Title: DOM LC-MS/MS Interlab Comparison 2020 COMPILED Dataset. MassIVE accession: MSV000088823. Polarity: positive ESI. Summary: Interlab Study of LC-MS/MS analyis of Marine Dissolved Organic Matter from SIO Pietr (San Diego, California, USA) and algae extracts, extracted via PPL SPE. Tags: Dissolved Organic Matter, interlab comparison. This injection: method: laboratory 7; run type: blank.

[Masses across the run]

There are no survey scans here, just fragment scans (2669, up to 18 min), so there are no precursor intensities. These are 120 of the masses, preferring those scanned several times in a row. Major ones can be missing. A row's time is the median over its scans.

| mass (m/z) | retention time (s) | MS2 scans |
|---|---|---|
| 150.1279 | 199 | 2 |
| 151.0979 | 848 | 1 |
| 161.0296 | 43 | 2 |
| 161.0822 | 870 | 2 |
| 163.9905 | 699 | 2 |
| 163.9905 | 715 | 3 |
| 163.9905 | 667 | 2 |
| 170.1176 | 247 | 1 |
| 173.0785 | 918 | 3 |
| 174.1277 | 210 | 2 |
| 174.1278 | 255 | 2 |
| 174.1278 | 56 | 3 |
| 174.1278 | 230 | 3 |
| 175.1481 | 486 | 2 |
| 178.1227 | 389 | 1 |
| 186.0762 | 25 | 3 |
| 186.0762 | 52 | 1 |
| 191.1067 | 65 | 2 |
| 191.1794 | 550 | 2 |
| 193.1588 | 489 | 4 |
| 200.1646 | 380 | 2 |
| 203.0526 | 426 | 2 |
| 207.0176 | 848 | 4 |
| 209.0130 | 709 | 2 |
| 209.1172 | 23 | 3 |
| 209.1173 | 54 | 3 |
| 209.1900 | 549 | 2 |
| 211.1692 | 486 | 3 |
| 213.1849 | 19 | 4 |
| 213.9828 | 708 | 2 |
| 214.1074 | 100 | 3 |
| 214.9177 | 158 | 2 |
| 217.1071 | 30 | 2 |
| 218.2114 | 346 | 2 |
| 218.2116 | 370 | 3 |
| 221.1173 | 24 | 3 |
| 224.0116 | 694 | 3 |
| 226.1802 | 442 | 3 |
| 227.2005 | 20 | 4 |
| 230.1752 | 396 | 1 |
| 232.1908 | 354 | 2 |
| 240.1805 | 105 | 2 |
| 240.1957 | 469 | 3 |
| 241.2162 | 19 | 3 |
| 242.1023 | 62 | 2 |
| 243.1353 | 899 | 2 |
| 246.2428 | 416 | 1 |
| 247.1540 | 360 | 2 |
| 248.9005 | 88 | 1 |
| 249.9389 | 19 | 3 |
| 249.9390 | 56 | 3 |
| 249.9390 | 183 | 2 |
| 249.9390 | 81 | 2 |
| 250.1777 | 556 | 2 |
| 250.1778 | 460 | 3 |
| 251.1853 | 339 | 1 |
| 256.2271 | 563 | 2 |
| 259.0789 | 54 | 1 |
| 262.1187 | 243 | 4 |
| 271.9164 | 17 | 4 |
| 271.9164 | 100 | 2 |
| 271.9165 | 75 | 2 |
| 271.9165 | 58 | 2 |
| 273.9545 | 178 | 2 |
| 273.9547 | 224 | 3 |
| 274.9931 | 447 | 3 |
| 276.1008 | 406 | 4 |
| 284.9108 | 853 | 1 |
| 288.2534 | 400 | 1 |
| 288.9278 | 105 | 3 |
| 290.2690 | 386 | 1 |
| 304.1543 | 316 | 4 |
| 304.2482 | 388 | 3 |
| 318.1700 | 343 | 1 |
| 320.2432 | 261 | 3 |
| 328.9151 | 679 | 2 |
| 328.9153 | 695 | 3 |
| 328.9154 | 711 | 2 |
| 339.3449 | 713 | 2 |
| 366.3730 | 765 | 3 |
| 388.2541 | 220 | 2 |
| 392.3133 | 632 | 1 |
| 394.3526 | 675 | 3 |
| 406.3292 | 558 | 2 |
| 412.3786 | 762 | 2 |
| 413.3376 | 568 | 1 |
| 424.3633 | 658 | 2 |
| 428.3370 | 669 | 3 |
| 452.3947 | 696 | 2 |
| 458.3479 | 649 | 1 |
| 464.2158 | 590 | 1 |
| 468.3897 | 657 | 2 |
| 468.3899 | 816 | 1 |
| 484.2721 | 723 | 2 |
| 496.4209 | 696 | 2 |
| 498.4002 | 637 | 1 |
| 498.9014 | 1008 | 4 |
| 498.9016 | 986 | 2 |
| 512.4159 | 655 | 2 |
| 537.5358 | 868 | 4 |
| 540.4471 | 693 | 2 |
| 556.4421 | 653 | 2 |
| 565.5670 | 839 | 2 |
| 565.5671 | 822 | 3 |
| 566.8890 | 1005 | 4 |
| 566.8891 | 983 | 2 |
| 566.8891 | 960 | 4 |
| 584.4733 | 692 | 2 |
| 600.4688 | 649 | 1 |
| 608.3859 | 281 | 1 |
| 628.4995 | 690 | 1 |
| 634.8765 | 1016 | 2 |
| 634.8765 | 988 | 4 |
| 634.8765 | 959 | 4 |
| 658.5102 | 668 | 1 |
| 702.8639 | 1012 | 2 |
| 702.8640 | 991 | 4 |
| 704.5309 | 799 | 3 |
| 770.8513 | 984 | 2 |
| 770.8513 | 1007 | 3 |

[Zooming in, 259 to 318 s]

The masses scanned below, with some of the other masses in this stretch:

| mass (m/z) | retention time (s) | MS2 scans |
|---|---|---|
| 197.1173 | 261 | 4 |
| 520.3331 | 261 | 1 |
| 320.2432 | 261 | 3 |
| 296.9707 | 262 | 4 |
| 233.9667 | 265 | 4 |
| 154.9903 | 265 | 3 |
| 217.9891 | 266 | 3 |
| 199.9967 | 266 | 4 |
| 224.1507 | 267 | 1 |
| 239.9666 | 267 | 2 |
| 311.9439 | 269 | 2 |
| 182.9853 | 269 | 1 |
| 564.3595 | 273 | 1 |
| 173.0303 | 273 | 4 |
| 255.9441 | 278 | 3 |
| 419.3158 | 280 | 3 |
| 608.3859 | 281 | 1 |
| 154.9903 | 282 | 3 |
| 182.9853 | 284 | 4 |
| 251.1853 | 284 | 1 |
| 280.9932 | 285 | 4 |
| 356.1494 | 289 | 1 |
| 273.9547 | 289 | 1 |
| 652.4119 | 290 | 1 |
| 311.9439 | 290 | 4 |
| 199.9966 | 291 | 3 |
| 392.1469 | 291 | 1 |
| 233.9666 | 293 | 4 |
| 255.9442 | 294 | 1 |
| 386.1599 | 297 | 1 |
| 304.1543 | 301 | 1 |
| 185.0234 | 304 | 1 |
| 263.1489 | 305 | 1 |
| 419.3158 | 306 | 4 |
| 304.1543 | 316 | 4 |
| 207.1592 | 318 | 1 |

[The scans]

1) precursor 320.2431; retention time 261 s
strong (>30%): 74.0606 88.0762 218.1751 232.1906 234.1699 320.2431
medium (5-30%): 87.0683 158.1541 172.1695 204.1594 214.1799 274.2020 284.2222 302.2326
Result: Ion C16H34NO5+, likely [M+H]+ of C16H33NO5; structure open.
Assigned peaks:
  m/z 74.0606 C3H8NO+
  m/z 88.0762 C4H10NO+
  m/z 158.1541 C9H20NO+
  m/z 172.1695 C10H22NO+
  m/z 204.1594 C10H22NO3+
  m/z 214.1799 C12H24NO2+
  m/z 218.1751 C11H24NO3+
  m/z 232.1906 C12H26NO3+ (loss of C4H8O2)
  m/z 234.1699 C11H24NO4+ (loss of C5H10O)
  m/z 274.2020 C14H28NO4+ (loss of C2H6O)
  m/z 284.2222 C16H30NO3+ (loss of 2 H2O)
  m/z 302.2326 C16H32NO4+ (loss of H2O)
  m/z 320.2431 C16H34NO5+ (precursor)

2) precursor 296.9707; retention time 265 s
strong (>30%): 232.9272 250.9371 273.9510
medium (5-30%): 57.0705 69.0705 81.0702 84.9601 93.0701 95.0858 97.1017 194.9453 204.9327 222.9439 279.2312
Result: Likely inorganic or metal-containing ion.

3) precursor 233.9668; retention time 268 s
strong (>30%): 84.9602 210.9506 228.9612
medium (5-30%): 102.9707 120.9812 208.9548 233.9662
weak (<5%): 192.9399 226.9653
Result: Likely inorganic or metal-containing ion.

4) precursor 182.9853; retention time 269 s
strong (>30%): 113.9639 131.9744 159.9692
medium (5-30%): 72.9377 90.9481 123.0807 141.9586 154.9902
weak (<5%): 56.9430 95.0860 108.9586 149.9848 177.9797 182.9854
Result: Probably not a sample metabolite as such: iron adduct ion, FeC5H7N2O2+. This scan alone may not settle the call.

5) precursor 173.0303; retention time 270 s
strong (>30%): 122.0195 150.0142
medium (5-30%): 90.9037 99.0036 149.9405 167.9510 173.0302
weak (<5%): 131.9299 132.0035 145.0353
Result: Likely inorganic or metal-containing ion. This scan alone may not settle the call.

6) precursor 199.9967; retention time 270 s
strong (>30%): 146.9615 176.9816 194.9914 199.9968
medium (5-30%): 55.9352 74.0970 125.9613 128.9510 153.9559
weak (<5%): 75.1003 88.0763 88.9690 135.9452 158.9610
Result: Probably not a sample metabolite as such: iron adduct ion, FeC2H9N4O2Na+.

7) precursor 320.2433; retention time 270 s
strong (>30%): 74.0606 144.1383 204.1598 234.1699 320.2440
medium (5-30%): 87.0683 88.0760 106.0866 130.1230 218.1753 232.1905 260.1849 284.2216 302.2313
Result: Ion C16H34NO5+, likely [M+H]+ of C16H33NO5; structure open. This scan alone may not settle the call.
Assigned peaks:
  m/z 74.0606 C3H8NO+
  m/z 88.0760 C4H10NO+
  m/z 106.0866 C4H12NO2+
  m/z 130.1230 C7H16NO+
  m/z 144.1383 C8H18NO+
  m/z 204.1598 C10H22NO3+
  m/z 218.1753 C11H24NO3+
  m/z 232.1905 C12H26NO3+ (loss of C4H8O2)
  m/z 234.1699 C11H24NO4+ (loss of C5H10O)
  m/z 320.2440 C16H34NO5+ (precursor)

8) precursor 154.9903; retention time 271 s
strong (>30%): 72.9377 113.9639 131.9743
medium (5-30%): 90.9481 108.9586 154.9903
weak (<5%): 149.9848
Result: Likely inorganic or metal-containing ion.

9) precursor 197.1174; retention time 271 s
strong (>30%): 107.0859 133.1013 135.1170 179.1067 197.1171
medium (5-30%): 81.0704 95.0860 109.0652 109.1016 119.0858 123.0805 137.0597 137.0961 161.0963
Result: Likely Loliolide, CC1(C)CC(O)CC2(C)OC(=O)C=C12 (C11H16O3, [M+H]+). Likely class: Benzofurans.
Ranked candidates for C11H16O3 [M+H]+:
  Loliolide, CC1(C)CC(O)CC2(C)OC(=O)C=C12 (0.82)
  not listed (0.18)
Assigned peaks:
  m/z 81.0704 C6H9+
  m/z 95.0860 C7H11+
  m/z 107.0859 C8H11+ (loss of C3H6O3)
  m/z 109.0652 C7H9O+ (loss of C4H8O2)
  m/z 109.1016 C8H13+ (loss of C3H4O3)
  m/z 119.0858 C9H11+ (loss of C2H6O3)
  m/z 123.0805 C8H11O+ (loss of C3H6O2)
  m/z 133.1013 C10H13+ (loss of CH2O2 + H2O)
  m/z 135.1170 C10H15+ (loss of CH2O3)
  m/z 137.0597 C8H9O2+ (loss of C3H8O)
  m/z 137.0961 C9H13O+ (loss of C2H4O2)
  m/z 161.0963 C11H13O+ (loss of 2 H2O)
  m/z 179.1067 C11H15O2+ (loss of H2O)
  m/z 197.1171 C11H17O3+ (precursor)

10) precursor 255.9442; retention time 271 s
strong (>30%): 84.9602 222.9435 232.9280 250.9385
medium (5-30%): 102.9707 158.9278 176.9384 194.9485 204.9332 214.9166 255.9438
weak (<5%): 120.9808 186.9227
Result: Likely inorganic or metal-containing ion.

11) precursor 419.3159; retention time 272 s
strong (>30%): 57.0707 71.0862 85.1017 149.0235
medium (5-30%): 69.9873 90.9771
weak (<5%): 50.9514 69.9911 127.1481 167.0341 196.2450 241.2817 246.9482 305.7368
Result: Ion C26H43O4+, likely [M+H]+ of C26H42O4; structure open.
Assigned peaks:
  m/z 57.0707 C4H9+
  m/z 71.0862 C5H11+
  m/z 85.1017 C6H13+
  m/z 127.1481 C9H19+
  m/z 149.0235 C8H5O3+
  m/z 167.0341 C8H7O4+

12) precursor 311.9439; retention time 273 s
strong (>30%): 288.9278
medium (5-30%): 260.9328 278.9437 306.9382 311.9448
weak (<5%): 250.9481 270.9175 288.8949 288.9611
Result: Likely inorganic or metal-containing ion.

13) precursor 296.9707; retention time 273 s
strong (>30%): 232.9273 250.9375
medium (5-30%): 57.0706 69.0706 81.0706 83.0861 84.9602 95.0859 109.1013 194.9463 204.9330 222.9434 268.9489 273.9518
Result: Likely inorganic or metal-containing ion.

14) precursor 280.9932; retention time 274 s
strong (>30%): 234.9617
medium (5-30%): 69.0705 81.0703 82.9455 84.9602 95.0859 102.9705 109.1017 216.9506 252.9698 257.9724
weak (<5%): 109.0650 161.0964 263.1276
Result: Likely inorganic or metal-containing ion.

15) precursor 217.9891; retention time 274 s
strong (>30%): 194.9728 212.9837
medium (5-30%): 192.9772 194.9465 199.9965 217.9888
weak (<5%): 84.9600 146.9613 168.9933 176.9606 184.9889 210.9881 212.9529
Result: Likely inorganic or metal-containing ion.

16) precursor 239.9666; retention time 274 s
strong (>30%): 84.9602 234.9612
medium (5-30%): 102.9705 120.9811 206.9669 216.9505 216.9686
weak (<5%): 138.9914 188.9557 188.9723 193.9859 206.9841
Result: Likely inorganic or metal-containing ion.

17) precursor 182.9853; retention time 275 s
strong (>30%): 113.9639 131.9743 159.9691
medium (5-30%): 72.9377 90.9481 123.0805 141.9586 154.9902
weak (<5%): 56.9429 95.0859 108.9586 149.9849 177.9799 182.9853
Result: Likely inorganic or metal-containing ion. This scan alone may not settle the call.

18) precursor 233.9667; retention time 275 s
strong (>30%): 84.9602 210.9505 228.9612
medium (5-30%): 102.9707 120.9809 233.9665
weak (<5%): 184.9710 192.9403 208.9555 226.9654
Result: Likely inorganic or metal-containing ion.

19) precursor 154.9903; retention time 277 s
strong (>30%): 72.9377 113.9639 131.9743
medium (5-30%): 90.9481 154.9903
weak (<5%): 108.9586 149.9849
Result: Likely inorganic or metal-containing ion.

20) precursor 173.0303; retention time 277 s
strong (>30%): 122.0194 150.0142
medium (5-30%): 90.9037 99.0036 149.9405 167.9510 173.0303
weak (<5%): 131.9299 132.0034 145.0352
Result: Likely inorganic or metal-containing ion. This scan alone may not settle the call.

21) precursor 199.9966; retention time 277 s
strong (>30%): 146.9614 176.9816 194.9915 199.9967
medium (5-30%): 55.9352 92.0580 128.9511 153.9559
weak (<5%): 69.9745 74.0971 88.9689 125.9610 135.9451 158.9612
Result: Probably not a sample metabolite as such: iron adduct ion, FeC2H9N4O2Na+.

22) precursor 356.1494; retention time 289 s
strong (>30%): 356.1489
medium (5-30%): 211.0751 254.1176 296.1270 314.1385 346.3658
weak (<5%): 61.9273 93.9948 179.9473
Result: Ion C20H22NO5+, likely [M+H]+ of C20H21NO5; structure open.

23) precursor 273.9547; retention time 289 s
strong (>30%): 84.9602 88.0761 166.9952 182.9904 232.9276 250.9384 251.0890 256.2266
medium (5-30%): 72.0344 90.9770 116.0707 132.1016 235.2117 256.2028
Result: No annotation.

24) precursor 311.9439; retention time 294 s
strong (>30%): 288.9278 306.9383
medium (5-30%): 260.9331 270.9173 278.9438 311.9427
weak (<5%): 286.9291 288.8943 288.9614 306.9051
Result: Likely inorganic or metal-containing ion.

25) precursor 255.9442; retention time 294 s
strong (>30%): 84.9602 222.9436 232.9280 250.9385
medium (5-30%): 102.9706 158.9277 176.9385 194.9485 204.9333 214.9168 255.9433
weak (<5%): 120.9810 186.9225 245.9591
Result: Likely inorganic or metal-containing ion.

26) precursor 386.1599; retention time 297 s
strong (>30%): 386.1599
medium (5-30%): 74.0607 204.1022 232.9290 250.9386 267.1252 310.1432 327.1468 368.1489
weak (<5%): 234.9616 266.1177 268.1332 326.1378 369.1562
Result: Ion C21H24NO6+, likely [M+H]+ of C21H23NO6; structure open. Likely class: Morphinans.
Assigned peaks:
  m/z 74.0607 C3H8NO+
  m/z 204.1022 C12H14NO2+
  m/z 266.1177 C17H16NO2+
  m/z 267.1252 C17H17NO2+•
  m/z 268.1332 C17H18NO2+
  m/z 327.1468 C19H21NO4+•
  m/z 386.1599 C21H24NO6+ (precursor)

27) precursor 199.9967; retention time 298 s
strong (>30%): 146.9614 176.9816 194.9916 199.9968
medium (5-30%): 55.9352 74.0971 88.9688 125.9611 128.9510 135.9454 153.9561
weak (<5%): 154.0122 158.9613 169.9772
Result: Probably not a sample metabolite as such: iron adduct ion, FeC2H9N4O2Na+.

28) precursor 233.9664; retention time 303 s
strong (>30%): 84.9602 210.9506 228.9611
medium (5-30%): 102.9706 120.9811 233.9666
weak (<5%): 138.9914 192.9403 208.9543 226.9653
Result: Likely inorganic or metal-containing ion.

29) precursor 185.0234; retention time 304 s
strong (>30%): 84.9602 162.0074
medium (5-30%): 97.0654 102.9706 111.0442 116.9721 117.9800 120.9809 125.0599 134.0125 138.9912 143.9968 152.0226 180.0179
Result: Probably not a sample metabolite as such: calcium adduct ion, CaC5H9N2O3+.

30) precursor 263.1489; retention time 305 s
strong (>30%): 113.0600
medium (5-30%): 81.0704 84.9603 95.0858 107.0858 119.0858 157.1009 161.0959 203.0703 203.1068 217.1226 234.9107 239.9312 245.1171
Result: Tentative composition C12H23O6+.
Assigned peaks:
  m/z 81.0704 C6H9+
  m/z 95.0858 C7H11+
  m/z 107.0858 C8H11+
  m/z 113.0600 C6H9O2+
  m/z 119.0858 C9H11+
  m/z 161.0959 C11H13O+

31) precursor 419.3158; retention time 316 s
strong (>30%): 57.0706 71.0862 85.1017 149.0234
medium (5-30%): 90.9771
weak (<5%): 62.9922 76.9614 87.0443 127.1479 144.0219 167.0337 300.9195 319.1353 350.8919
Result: Ion C26H43O4+, likely [M+H]+ of C26H42O4; structure open. Likely class: Benzene and substituted derivatives.
Assigned peaks:
  m/z 57.0706 C4H9+
  m/z 71.0862 C5H11+
  m/z 85.1017 C6H13+
  m/z 87.0443 C4H7O2+
  m/z 149.0234 C8H5O3+
  m/z 167.0337 C8H7O4+

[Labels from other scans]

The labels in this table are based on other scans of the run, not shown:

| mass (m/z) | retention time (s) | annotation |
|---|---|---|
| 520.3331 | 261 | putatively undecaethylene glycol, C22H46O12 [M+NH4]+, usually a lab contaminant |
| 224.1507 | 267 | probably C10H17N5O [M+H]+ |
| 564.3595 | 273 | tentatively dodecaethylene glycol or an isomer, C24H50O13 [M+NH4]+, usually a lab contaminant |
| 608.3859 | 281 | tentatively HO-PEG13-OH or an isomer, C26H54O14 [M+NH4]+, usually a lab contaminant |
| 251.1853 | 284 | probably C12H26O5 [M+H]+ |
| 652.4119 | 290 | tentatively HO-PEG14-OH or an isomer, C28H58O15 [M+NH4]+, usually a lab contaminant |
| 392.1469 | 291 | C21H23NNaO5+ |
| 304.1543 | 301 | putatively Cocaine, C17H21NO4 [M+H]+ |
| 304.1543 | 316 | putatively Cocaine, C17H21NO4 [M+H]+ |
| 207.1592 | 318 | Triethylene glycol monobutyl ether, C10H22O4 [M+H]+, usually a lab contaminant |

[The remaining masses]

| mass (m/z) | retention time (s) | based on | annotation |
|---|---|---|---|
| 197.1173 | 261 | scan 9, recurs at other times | likely Loliolide, C11H16O3 [M+H]+ (perhaps background, or a peak's tail) |
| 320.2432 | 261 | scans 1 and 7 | probably C16H33NO5 [M+H]+ |
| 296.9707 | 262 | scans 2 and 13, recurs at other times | probably an inorganic or metal-containing ion (perhaps background, or a peak's tail) |
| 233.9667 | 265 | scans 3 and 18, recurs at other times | probably an inorganic or metal-containing ion (perhaps background, or a peak's tail) |
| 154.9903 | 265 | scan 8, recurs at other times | probably an inorganic or metal-containing ion (perhaps background, or a peak's tail) |
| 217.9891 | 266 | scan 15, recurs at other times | probably an inorganic or metal-containing ion (perhaps background, or a peak's tail) |
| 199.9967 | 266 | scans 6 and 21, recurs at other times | probably an iron adduct ion (perhaps background, or a peak's tail) |
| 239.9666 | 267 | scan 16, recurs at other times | probably an inorganic or metal-containing ion (perhaps background, or a peak's tail) |
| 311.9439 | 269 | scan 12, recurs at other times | probably an inorganic or metal-containing ion (perhaps background, or a peak's tail) |
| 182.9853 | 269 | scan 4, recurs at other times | probably an iron adduct ion (perhaps background, or a peak's tail) |
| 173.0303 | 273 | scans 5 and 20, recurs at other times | probably an inorganic or metal-containing ion (perhaps background, or a peak's tail) |
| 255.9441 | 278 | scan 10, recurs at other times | probably an inorganic or metal-containing ion (perhaps background, or a peak's tail) |
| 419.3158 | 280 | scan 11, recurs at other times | probably C26H42O4 [M+H]+ (perhaps background, or a peak's tail) |
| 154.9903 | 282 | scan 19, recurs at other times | probably an inorganic or metal-containing ion (perhaps background, or a peak's tail) |
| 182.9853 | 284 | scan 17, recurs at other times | probably an inorganic or metal-containing ion (perhaps background, or a peak's tail) |
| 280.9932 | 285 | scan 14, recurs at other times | probably an inorganic or metal-containing ion (perhaps background, or a peak's tail) |
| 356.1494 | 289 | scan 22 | probably C20H21NO5 [M+H]+ |
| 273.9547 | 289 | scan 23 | unknown |
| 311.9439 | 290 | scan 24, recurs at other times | probably an inorganic or metal-containing ion (perhaps background, or a peak's tail) |
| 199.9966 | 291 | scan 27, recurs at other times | probably an iron adduct ion (perhaps background, or a peak's tail) |
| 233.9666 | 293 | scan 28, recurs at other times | probably an inorganic or metal-containing ion (perhaps background, or a peak's tail) |
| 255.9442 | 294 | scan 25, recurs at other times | probably an inorganic or metal-containing ion (perhaps background, or a peak's tail) |
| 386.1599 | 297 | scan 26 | probably C21H23NO6 [M+H]+ |
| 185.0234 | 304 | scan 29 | probably a calcium adduct ion |
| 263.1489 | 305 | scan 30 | tentatively C12H23O6+ |
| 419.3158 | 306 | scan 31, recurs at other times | probably C26H42O4 [M+H]+ (perhaps background, or a peak's tail) |